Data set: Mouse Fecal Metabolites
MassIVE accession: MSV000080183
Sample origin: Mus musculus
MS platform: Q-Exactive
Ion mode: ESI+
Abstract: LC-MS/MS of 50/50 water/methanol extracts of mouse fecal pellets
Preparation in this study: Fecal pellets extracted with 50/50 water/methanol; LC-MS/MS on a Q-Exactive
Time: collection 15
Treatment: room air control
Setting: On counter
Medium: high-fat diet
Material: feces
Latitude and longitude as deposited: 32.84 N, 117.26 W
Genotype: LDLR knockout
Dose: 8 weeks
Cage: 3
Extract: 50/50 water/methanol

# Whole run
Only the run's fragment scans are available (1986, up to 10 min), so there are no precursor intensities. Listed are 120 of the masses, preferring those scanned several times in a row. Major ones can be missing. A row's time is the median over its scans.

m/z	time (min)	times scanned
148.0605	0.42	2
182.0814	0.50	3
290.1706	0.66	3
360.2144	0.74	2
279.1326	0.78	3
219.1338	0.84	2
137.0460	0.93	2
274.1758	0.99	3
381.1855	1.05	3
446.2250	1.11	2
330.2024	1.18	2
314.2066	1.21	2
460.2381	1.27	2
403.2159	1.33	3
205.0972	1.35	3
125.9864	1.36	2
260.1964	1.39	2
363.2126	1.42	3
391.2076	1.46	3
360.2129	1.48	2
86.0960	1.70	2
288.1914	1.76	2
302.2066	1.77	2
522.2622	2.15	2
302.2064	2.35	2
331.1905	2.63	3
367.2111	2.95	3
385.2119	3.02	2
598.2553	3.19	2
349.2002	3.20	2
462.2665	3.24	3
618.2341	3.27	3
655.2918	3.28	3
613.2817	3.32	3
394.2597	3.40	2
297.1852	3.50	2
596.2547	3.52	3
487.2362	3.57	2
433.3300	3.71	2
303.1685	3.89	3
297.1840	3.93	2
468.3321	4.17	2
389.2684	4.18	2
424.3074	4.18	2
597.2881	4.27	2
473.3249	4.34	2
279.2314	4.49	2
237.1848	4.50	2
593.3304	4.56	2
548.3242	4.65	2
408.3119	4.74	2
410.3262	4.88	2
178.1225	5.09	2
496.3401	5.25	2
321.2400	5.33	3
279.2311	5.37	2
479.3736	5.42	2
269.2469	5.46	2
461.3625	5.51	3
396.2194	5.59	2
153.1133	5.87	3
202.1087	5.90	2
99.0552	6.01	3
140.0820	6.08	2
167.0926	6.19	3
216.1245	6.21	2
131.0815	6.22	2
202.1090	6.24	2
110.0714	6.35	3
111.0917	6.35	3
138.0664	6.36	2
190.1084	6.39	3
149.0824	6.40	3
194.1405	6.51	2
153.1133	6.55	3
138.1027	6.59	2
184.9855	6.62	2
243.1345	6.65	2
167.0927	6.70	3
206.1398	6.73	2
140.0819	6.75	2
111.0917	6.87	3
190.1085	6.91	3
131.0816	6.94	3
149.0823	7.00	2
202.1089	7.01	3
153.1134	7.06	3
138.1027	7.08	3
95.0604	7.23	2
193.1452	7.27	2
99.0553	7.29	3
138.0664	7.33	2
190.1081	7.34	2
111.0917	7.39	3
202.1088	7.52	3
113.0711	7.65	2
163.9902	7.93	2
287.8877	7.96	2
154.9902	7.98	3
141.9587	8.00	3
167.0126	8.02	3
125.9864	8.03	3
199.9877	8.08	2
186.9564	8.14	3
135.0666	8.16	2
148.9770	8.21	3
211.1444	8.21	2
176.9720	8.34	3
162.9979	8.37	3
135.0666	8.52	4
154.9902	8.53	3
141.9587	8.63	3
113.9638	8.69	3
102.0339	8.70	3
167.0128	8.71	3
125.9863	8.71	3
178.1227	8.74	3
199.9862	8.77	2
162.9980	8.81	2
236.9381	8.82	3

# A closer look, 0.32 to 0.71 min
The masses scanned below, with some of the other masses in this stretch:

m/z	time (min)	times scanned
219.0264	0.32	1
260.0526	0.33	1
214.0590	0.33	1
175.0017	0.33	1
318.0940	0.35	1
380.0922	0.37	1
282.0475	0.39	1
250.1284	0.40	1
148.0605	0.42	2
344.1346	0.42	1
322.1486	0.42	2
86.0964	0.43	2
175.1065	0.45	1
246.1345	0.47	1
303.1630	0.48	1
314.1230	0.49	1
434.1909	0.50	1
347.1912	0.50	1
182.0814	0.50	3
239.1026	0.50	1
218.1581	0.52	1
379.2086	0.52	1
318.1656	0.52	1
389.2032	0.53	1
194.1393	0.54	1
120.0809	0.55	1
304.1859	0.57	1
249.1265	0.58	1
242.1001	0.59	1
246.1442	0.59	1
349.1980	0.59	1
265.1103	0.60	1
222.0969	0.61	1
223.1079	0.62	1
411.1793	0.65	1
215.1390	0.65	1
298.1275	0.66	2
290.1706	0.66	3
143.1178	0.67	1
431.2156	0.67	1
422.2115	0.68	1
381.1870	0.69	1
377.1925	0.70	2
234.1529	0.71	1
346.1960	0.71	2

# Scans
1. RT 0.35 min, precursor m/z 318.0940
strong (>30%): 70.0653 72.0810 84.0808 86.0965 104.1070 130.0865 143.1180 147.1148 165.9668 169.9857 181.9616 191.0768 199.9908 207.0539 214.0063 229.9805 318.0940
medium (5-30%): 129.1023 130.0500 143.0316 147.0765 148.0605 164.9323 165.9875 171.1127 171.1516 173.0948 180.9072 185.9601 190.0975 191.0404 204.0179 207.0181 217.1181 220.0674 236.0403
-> Fragments with one fitting formula: 130.0500 C5H8NO3+, 104.1070 C5H14NO+, 86.0965 C5H12N+, 84.0808 C5H10N+, 72.0810 C4H10N+, 70.0653 C4H8N+. Formula: undetermined. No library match.

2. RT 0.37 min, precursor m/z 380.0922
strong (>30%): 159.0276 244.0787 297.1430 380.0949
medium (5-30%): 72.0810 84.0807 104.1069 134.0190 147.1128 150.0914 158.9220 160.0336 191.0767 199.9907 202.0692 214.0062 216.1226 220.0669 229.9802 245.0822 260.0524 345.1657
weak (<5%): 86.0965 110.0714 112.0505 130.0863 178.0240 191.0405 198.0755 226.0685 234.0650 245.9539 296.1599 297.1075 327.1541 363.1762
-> Fragments with one fitting formula: 104.1069 C5H14NO+, 84.0807 C5H10N+, 72.0810 C4H10N+. Formula: undetermined. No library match.

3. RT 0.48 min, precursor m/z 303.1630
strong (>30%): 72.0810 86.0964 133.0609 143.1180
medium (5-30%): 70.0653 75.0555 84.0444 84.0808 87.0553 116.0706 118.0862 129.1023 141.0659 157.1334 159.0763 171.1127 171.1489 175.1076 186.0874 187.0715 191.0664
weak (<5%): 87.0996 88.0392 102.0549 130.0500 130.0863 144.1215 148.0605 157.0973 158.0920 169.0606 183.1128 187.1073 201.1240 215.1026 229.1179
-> Likely formula C12H22N4O5 ([M+H]+, ion C12H23N4O5+). Confidence 1.00. Class: Polypeptides.
Peaks: 229.1179 = C10H17N2O4+; 191.0664 = C6H11N2O5+; 187.1073 = C8H15N2O3+; 187.0715 = C7H11N2O4+; 186.0874 = C7H12N3O3+; 175.1076 = C7H15N2O3+; 171.1489 = C9H19N2O+; 171.1127 = C8H15N2O2+; 169.0606 = C7H9N2O3+; 159.0763 = C6H11N2O3+; 158.0920 = C6H12N3O2+; 157.1334 = C8H17N2O+; 157.0973 = C7H13N2O2+; 148.0605 = C5H10NO4+; 143.1180 = C7H15N2O+; 141.0659 = C6H9N2O2+; 133.0609 = C4H9N2O3+; 129.1023 = C6H13N2O+; 118.0862 = C5H12NO2+; 116.0706 = C5H10NO2+; 102.0549 = C4H8NO2+; 88.0392 = C3H6NO2+; 87.0553 = C3H7N2O+; 86.0964 = C5H12N+; 84.0808 = C5H10N+; 84.0444 = C4H6NO+; 75.0555 = C2H7N2O+; 72.0810 = C4H10N+; 70.0653 = C4H8N+

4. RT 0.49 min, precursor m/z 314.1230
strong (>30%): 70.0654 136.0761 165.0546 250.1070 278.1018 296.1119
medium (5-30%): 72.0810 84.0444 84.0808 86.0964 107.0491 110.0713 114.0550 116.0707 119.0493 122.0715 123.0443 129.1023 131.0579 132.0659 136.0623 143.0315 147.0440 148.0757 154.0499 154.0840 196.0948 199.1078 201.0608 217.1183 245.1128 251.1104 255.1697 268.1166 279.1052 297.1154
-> Likely formula C14H19NO7 ([M+H]+, ion C14H20NO7+). Confidence 0.97. Class: Carboxylic acids and derivatives.
Chance of each structure for C14H19NO7 [M+H]+: O=C(O)C(Cc1ccc(O)cc1)NCC1(O)OCC(O)C1O (in silico), p=0.17; other, p=0.83
Peaks: 296.1119 = C14H18NO6+; 278.1018 = C14H16NO5+; 268.1166 = C13H18NO5+; 250.1070 = C13H16NO4+; 165.0546 = C9H9O3+; 154.0499 = C7H8NO3+; 148.0757 = C9H10NO+; 147.0440 = C9H7O2+; 136.0761 = C8H10NO+; 132.0659 = C5H10NO3+; 123.0443 = C7H7O2+; 119.0493 = C8H7O+; 116.0707 = C5H10NO2+; 114.0550 = C5H8NO2+; 107.0491 = C7H7O+; 86.0964 = C5H12N+; 84.0808 = C5H10N+; 84.0444 = C4H6NO+; 72.0810 = C4H10N+; 70.0654 = C4H8N+

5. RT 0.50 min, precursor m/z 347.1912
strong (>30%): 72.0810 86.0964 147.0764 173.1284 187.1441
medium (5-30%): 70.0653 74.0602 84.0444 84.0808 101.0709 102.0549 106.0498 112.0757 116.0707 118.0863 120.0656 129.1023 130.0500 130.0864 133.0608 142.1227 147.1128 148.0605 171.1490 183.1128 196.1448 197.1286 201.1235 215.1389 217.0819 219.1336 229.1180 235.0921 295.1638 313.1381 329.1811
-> Likely formula C14H26N4O6 ([M+H]+, ion C14H27N4O6+). Confidence 0.99.
Peaks: 329.1811 = C14H25N4O5+; 295.1638 = C10H23N4O6+; 235.0921 = C8H15N2O6+; 229.1180 = C10H17N2O4+; 219.1336 = C9H19N2O4+; 217.0819 = C8H13N2O5+; 215.1389 = C10H19N2O3+; 201.1235 = C9H17N2O3+; 197.1286 = C10H17N2O2+; 196.1448 = C10H18N3O+; 187.1441 = C9H19N2O2+; 183.1128 = C9H15N2O2+; 173.1284 = C8H17N2O2+; 171.1490 = C9H19N2O+; 148.0605 = C5H10NO4+; 147.1128 = C6H15N2O2+; 147.0764 = C5H11N2O3+; 142.1227 = C8H16NO+; 133.0608 = C4H9N2O3+; 130.0864 = C6H12NO2+; 130.0500 = C5H8NO3+; 129.1023 = C6H13N2O+; 120.0656 = C4H10NO3+; 118.0863 = C5H12NO2+; 116.0707 = C5H10NO2+; 112.0757 = C6H10NO+; 106.0498 = C3H8NO3+; 102.0549 = C4H8NO2+; 101.0709 = C4H9N2O+; 86.0964 = C5H12N+; 84.0808 = C5H10N+; 84.0444 = C4H6NO+; 74.0602 = C3H8NO+; 72.0810 = C4H10N+; 70.0653 = C4H8N+

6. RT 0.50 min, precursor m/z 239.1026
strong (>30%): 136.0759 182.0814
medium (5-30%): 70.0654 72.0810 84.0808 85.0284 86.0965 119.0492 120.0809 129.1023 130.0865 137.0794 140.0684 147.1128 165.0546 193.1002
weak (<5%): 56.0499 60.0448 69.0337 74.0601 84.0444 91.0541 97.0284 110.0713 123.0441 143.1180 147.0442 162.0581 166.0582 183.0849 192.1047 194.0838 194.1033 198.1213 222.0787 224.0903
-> Tentative: Gly-Tyr (C11H14N2O4, [M+H]+), NCC(=O)NC(Cc1ccc(O)cc1)C(=O)O, or a close isomer. (Carboxylic acids and derivatives).
Peaks: 182.0814 = C9H12NO3+; 165.0546 = C9H9O3+; 147.0442 = C9H7O2+; 136.0759 = C8H10NO+; 130.0865 = C6H12NO2+; 123.0441 = C7H7O2+; 120.0809 = C8H10N+; 119.0492 = C8H7O+; 91.0541 = C7H7+; 86.0965 = C5H12N+; 84.0808 = C5H10N+; 72.0810 = C4H10N+; 70.0654 = C4H8N+

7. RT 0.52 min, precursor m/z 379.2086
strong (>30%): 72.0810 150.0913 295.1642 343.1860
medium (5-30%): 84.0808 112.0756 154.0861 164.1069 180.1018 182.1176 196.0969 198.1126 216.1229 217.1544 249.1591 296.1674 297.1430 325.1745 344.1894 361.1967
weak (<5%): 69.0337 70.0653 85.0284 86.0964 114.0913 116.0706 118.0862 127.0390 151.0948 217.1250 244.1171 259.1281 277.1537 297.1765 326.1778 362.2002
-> Likely formula C16H30N2O8 ([M+H]+, ion C16H31N2O8+). Confidence 0.99. Class: Carboxylic acids and derivatives.
Chance of each structure for C16H30N2O8 [M+H]+: CC(C)C(NC(=O)C(NCC(=O)C(O)C(O)C(O)CO)C(C)C)C(=O)O (in silico), p=0.12; CC(C)C(NC(=O)C(NCC1(O)OC(CO)C(O)C1O)C(C)C)C(=O)O (in silico), p=0.04; other, p=0.84
Peaks: 361.1967 = C16H29N2O7+; 343.1860 = C16H27N2O6+; 325.1745 = C16H25N2O5+; 297.1430 = C14H21N2O5+; 295.1642 = C15H23N2O4+; 249.1591 = C14H21N2O2+; 217.1544 = C10H21N2O3+; 216.1229 = C10H18NO4+; 198.1126 = C10H16NO3+; 196.0969 = C10H14NO3+; 182.1176 = C10H16NO2+; 180.1018 = C10H14NO2+; 164.1069 = C10H14NO+; 154.0861 = C8H12NO2+; 150.0913 = C9H12NO+; 118.0862 = C5H12NO2+; 116.0706 = C5H10NO2+; 112.0756 = C6H10NO+; 86.0964 = C5H12N+; 84.0808 = C5H10N+; 72.0810 = C4H10N+

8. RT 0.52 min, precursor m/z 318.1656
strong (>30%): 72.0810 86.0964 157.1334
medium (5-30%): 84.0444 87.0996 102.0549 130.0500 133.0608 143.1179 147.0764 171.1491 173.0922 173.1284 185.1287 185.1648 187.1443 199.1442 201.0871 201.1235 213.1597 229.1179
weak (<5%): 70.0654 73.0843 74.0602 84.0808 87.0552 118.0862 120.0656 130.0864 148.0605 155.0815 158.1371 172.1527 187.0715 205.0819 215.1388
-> Likely formula C13H23N3O6 ([M+H]+, ion C13H24N3O6+). Confidence 1.00. Class: Polypeptides.
Peaks: 229.1179 = C10H17N2O4+; 215.1388 = C10H19N2O3+; 213.1597 = C11H21N2O2+; 205.0819 = C7H13N2O5+; 201.1235 = C9H17N2O3+; 201.0871 = C8H13N2O4+; 199.1442 = C10H19N2O2+; 187.1443 = C9H19N2O2+; 185.1648 = C10H21N2O+; 185.1287 = C9H17N2O2+; 173.1284 = C8H17N2O2+; 173.0922 = C7H13N2O3+; 171.1491 = C9H19N2O+; 157.1334 = C8H17N2O+; 155.0815 = C7H11N2O2+; 148.0605 = C5H10NO4+; 147.0764 = C5H11N2O3+; 143.1179 = C7H15N2O+; 133.0608 = C4H9N2O3+; 130.0500 = C5H8NO3+; 118.0862 = C5H12NO2+; 102.0549 = C4H8NO2+; 86.0964 = C5H12N+; 84.0444 = C4H6NO+; 72.0810 = C4H10N+

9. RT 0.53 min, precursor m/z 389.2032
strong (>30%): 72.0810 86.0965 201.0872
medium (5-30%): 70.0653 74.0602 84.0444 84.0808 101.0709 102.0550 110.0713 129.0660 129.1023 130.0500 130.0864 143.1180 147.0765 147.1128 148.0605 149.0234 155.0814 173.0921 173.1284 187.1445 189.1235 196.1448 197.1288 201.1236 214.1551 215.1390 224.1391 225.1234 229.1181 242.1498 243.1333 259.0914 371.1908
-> Likely formula C16H28N4O7 ([M+H]+, ion C16H29N4O7+). Confidence 0.99. Class: Polypeptides.
Peaks: 371.1908 = C16H27N4O6+; 259.0914 = C10H15N2O6+; 243.1333 = C11H19N2O4+; 242.1498 = C11H20N3O3+; 229.1181 = C10H17N2O4+; 225.1234 = C11H17N2O3+; 224.1391 = C11H18N3O2+; 215.1390 = C10H19N2O3+; 214.1551 = C10H20N3O2+; 201.1236 = C9H17N2O3+; 201.0872 = C8H13N2O4+; 197.1288 = C10H17N2O2+; 196.1448 = C10H18N3O+; 189.1235 = C8H17N2O3+; 187.1445 = C9H19N2O2+; 173.1284 = C8H17N2O2+; 173.0921 = C7H13N2O3+; 155.0814 = C7H11N2O2+; 149.0234 = C8H5O3+; 148.0605 = C5H10NO4+; 147.1128 = C6H15N2O2+; 147.0765 = C5H11N2O3+; 143.1180 = C7H15N2O+; 130.0864 = C6H12NO2+; 130.0500 = C5H8NO3+; 129.1023 = C6H13N2O+; 129.0660 = C5H9N2O2+; 110.0713 = C5H8N3+; 102.0550 = C4H8NO2+; 101.0709 = C4H9N2O+; 86.0965 = C5H12N+; 84.0808 = C5H10N+; 84.0444 = C4H6NO+; 74.0602 = C3H8NO+; 72.0810 = C4H10N+; 70.0653 = C4H8N+

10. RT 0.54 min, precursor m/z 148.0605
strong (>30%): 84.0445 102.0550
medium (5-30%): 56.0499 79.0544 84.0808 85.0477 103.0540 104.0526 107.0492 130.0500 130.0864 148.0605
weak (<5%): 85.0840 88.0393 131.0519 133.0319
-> C5H9NO4, seen as [M+H]+; assigned to glutamic acid, NC(CCC(=O)O)C(=O)O. Confidence 0.98. Class: Carboxylic acids and derivatives.
Chance of each structure for C5H9NO4 [M+H]+: glutamic acid, NC(CCC(=O)O)C(=O)O, p=0.98; other, p=0.02
Peaks: 148.0605 = C5H10NO4+ (precursor); 130.0500 = C5H8NO3+; 102.0550 = C4H8NO2+; 88.0393 = C3H6NO2+; 84.0445 = C4H6NO+; 56.0499 = C3H6N+

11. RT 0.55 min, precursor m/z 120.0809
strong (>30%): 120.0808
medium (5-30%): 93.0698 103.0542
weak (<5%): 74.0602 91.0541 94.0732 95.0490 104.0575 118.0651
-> The ion is C8H10N+. Confidence 1.00.
Peaks: 120.0808 = C8H10N+ (precursor); 103.0542 = C8H7+; 93.0698 = C7H9+; 91.0541 = C7H7+

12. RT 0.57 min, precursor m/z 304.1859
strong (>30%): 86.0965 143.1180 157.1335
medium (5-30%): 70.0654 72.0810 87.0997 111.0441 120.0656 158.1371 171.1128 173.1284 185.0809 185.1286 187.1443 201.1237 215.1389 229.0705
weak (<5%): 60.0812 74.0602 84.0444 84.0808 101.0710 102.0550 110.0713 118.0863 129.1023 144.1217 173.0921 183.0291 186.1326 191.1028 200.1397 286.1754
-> Likely formula C13H25N3O5 ([M+H]+, ion C13H26N3O5+). Confidence 0.98. Class: Polypeptides.
Chance of each structure for C13H25N3O5 [M+H]+: Ile-Ala-Thr, CCC(C)C(N)C(=O)NC(C)C(=O)NC(C(=O)O)C(C)O, p=0.24; Leu-Ala-Thr, CC(C)CC(N)C(=O)NC(C)C(=O)NC(C(=O)O)C(C)O, p=0.06; other, p=0.70
Peaks: 286.1754 = C13H24N3O4+; 215.1389 = C10H19N2O3+; 201.1237 = C9H17N2O3+; 187.1443 = C9H19N2O2+; 185.1286 = C9H17N2O2+; 185.0809 = C9H13O4+; 173.1284 = C8H17N2O2+; 171.1128 = C8H15N2O2+; 157.1335 = C8H17N2O+; 143.1180 = C7H15N2O+; 120.0656 = C4H10NO3+; 111.0441 = C6H7O2+; 86.0965 = C5H12N+; 74.0602 = C3H8NO+; 72.0810 = C4H10N+; 70.0654 = C4H8N+

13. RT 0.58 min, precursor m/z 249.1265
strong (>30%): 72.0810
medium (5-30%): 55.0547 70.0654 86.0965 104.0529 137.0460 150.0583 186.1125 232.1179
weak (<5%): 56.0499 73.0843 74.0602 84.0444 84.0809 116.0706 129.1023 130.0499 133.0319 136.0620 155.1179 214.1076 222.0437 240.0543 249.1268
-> Level 3: C10H20N2O3S | [M+H]+ | CSCCC(NC(=O)C(N)C(C)C)C(=O)O or isomer. Belongs to Organic acids and derivatives / Carboxylic acids and derivatives.
Peaks: 249.1268 = C10H21N2O3S+ (precursor); 155.1179 = C8H15N2O+; 150.0583 = C5H12NO2S+; 133.0319 = C5H9O2S+; 130.0499 = C5H8NO3+; 104.0529 = C4H10NS+; 86.0965 = C5H12N+; 84.0809 = C5H10N+; 84.0444 = C4H6NO+; 72.0810 = C4H10N+; 70.0654 = C4H8N+; 56.0499 = C3H6N+; 55.0547 = C4H7+

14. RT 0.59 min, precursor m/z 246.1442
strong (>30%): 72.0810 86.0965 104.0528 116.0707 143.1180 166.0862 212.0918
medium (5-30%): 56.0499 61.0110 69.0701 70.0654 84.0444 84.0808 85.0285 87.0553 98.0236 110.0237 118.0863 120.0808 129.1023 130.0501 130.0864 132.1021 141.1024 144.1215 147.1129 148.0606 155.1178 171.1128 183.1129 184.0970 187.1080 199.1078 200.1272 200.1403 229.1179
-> Likely formula C10H19N3O4 ([M+H]+, ion C10H20N3O4+). Confidence 0.98. Class: Carboxylic acids and derivatives.
Chance of each structure for C10H19N3O4 [M+H]+: Gly-Leu-Gly, CC(C)CC(NC(=O)CN)C(=O)NCC(=O)O, p=0.10; Gly-Ile-Gly, CCC(C)C(NC(=O)CN)C(=O)NCC(=O)O, p=0.06; other, p=0.84
Peaks: 229.1179 = C10H17N2O4+; 200.1403 = C9H18N3O2+; 199.1078 = C9H15N2O3+; 187.1080 = C8H15N2O3+; 184.0970 = C9H14NO3+; 183.1129 = C9H15N2O2+; 171.1128 = C8H15N2O2+; 166.0862 = C9H12NO2+; 155.1178 = C8H15N2O+; 148.0606 = C5H10NO4+; 147.1129 = C6H15N2O2+; 143.1180 = C7H15N2O+; 141.1024 = C7H13N2O+; 132.1021 = C6H14NO2+; 130.0864 = C6H12NO2+; 130.0501 = C5H8NO3+; 129.1023 = C6H13N2O+; 120.0808 = C8H10N+; 118.0863 = C5H12NO2+; 116.0707 = C5H10NO2+; 110.0237 = C5H4NO2+; 98.0236 = C4H4NO2+; 87.0553 = C3H7N2O+; 86.0965 = C5H12N+; 85.0285 = C4H5O2+; 84.0808 = C5H10N+; 84.0444 = C4H6NO+; 72.0810 = C4H10N+; 70.0654 = C4H8N+; 69.0701 = C5H9+; 56.0499 = C3H6N+

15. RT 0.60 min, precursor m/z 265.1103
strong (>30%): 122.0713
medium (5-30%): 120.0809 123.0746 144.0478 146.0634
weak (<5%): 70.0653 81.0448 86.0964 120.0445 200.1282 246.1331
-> The ion is C12H17N4OS+. Confidence 1.00. Class: Diazines.
Peaks: 146.0634 = C6H12NOS+; 144.0478 = C6H10NOS+; 122.0713 = C6H8N3+; 120.0809 = C8H10N+; 86.0964 = C5H12N+

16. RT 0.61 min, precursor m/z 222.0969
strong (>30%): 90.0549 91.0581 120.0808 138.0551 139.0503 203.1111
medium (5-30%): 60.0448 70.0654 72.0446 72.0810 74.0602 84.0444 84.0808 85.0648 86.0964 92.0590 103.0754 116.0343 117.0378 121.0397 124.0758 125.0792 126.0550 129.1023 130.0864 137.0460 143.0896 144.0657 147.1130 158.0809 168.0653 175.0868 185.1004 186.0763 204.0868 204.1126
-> Likely formula C8H15NO6 ([M+H]+, ion C8H16NO6+). Confidence 0.95.
Chance of each structure for C8H15NO6 [M+H]+: N-acetylglucosamine, CC(=O)NC1C(O)OC(CO)C(O)C1O, p=0.08; N-Acetyl-D-Mannosamine, CC(=O)NC(C=O)C(O)C(O)C(O)CO, p=0.05; other, p=0.87
Peaks: 204.0868 = C8H14NO5+; 186.0763 = C8H12NO4+; 168.0653 = C8H10NO3+; 158.0809 = C7H12NO3+; 144.0657 = C6H10NO3+; 138.0551 = C7H8NO2+; 130.0864 = C6H12NO2+; 126.0550 = C6H8NO2+; 124.0758 = C7H10NO+; 116.0343 = C4H6NO3+; 103.0754 = C5H11O2+; 90.0549 = C3H8NO2+; 86.0964 = C5H12N+; 85.0648 = C5H9O+; 84.0808 = C5H10N+; 84.0444 = C4H6NO+; 74.0602 = C3H8NO+; 72.0810 = C4H10N+; 72.0446 = C3H6NO+; 70.0654 = C4H8N+; 60.0448 = C2H6NO+

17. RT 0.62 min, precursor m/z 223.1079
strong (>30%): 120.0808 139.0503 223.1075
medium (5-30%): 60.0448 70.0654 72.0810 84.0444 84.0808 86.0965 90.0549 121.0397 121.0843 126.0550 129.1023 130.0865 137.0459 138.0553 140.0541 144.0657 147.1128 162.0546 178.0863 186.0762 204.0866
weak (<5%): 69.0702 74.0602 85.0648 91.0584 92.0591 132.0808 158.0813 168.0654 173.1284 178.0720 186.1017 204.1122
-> Likely formula C11H14N2O3 ([M+H]+, ion C11H15N2O3+). Confidence 0.84. Class: Carboxylic acids and derivatives.
Peaks: 223.1075 = C11H15N2O3+ (precursor); 178.0863 = C10H12NO2+; 168.0654 = C8H10NO3+; 162.0546 = C9H8NO2+; 144.0657 = C6H10NO3+; 139.0503 = C6H7N2O2+; 138.0553 = C7H8NO2+; 132.0808 = C9H10N+; 130.0865 = C6H12NO2+; 126.0550 = C6H8NO2+; 121.0397 = C6H5N2O+; 120.0808 = C8H10N+; 90.0549 = C3H8NO2+; 86.0965 = C5H12N+; 84.0808 = C5H10N+; 84.0444 = C4H6NO+; 72.0810 = C4H10N+; 70.0654 = C4H8N+; 60.0448 = C2H6NO+

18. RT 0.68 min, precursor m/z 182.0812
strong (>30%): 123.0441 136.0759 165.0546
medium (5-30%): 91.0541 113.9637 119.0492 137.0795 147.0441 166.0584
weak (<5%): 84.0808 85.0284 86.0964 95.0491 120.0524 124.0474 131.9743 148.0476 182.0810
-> Tyrosine, C9H11NO3, [M+H]+, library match (level 2). SMILES NC(Cc1ccc(O)cc1)C(=O)O. Belongs to Carboxylic acids and derivatives.
Peaks: 182.0810 = C9H12NO3+ (precursor); 165.0546 = C9H9O3+; 147.0441 = C9H7O2+; 136.0759 = C8H10NO+; 123.0441 = C7H7O2+; 119.0492 = C8H7O+; 95.0491 = C6H7O+; 91.0541 = C7H7+

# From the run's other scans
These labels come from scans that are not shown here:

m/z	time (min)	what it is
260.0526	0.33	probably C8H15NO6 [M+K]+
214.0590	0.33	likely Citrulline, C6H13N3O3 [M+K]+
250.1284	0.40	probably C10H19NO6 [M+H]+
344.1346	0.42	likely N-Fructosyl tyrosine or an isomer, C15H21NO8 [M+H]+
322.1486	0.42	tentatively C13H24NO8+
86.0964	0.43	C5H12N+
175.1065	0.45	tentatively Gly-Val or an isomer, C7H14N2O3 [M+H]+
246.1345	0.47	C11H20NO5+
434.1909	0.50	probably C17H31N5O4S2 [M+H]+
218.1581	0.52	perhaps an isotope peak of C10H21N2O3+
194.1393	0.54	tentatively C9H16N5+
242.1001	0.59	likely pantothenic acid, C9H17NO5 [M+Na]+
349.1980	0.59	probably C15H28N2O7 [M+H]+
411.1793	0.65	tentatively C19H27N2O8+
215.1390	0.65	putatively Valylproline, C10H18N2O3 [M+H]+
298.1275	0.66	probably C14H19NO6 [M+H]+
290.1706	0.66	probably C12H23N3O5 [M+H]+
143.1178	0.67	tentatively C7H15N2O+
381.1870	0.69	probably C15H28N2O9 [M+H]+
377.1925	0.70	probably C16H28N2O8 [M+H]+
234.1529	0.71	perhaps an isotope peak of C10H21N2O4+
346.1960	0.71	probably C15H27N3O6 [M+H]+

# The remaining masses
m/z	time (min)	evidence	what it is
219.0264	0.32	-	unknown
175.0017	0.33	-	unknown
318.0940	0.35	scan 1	unknown
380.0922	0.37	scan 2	unknown
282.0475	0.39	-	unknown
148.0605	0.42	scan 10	glutamic acid, C5H9NO4 [M+H]+
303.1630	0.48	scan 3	probably C12H22N4O5 [M+H]+
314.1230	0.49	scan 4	probably C14H19NO7 [M+H]+
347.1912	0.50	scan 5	probably C14H26N4O6 [M+H]+
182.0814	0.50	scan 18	putatively Tyrosine, C9H11NO3 [M+H]+
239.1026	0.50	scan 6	tentatively Gly-Tyr or an isomer, C11H14N2O4 [M+H]+
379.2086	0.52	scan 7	probably C16H30N2O8 [M+H]+
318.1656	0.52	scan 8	probably C13H23N3O6 [M+H]+
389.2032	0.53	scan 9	probably C16H28N4O7 [M+H]+
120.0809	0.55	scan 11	C8H10N+
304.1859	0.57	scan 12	probably C13H25N3O5 [M+H]+
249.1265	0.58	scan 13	tentatively CSCCC(NC(=O)C(N)C(C)C)C(=O)O or an isomer, C10H20N2O3S [M+H]+
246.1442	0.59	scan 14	probably C10H19N3O4 [M+H]+
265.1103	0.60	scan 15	C12H17N4OS+
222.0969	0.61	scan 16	probably C8H15NO6 [M+H]+
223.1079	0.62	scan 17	probably C11H14N2O3 [M+H]+
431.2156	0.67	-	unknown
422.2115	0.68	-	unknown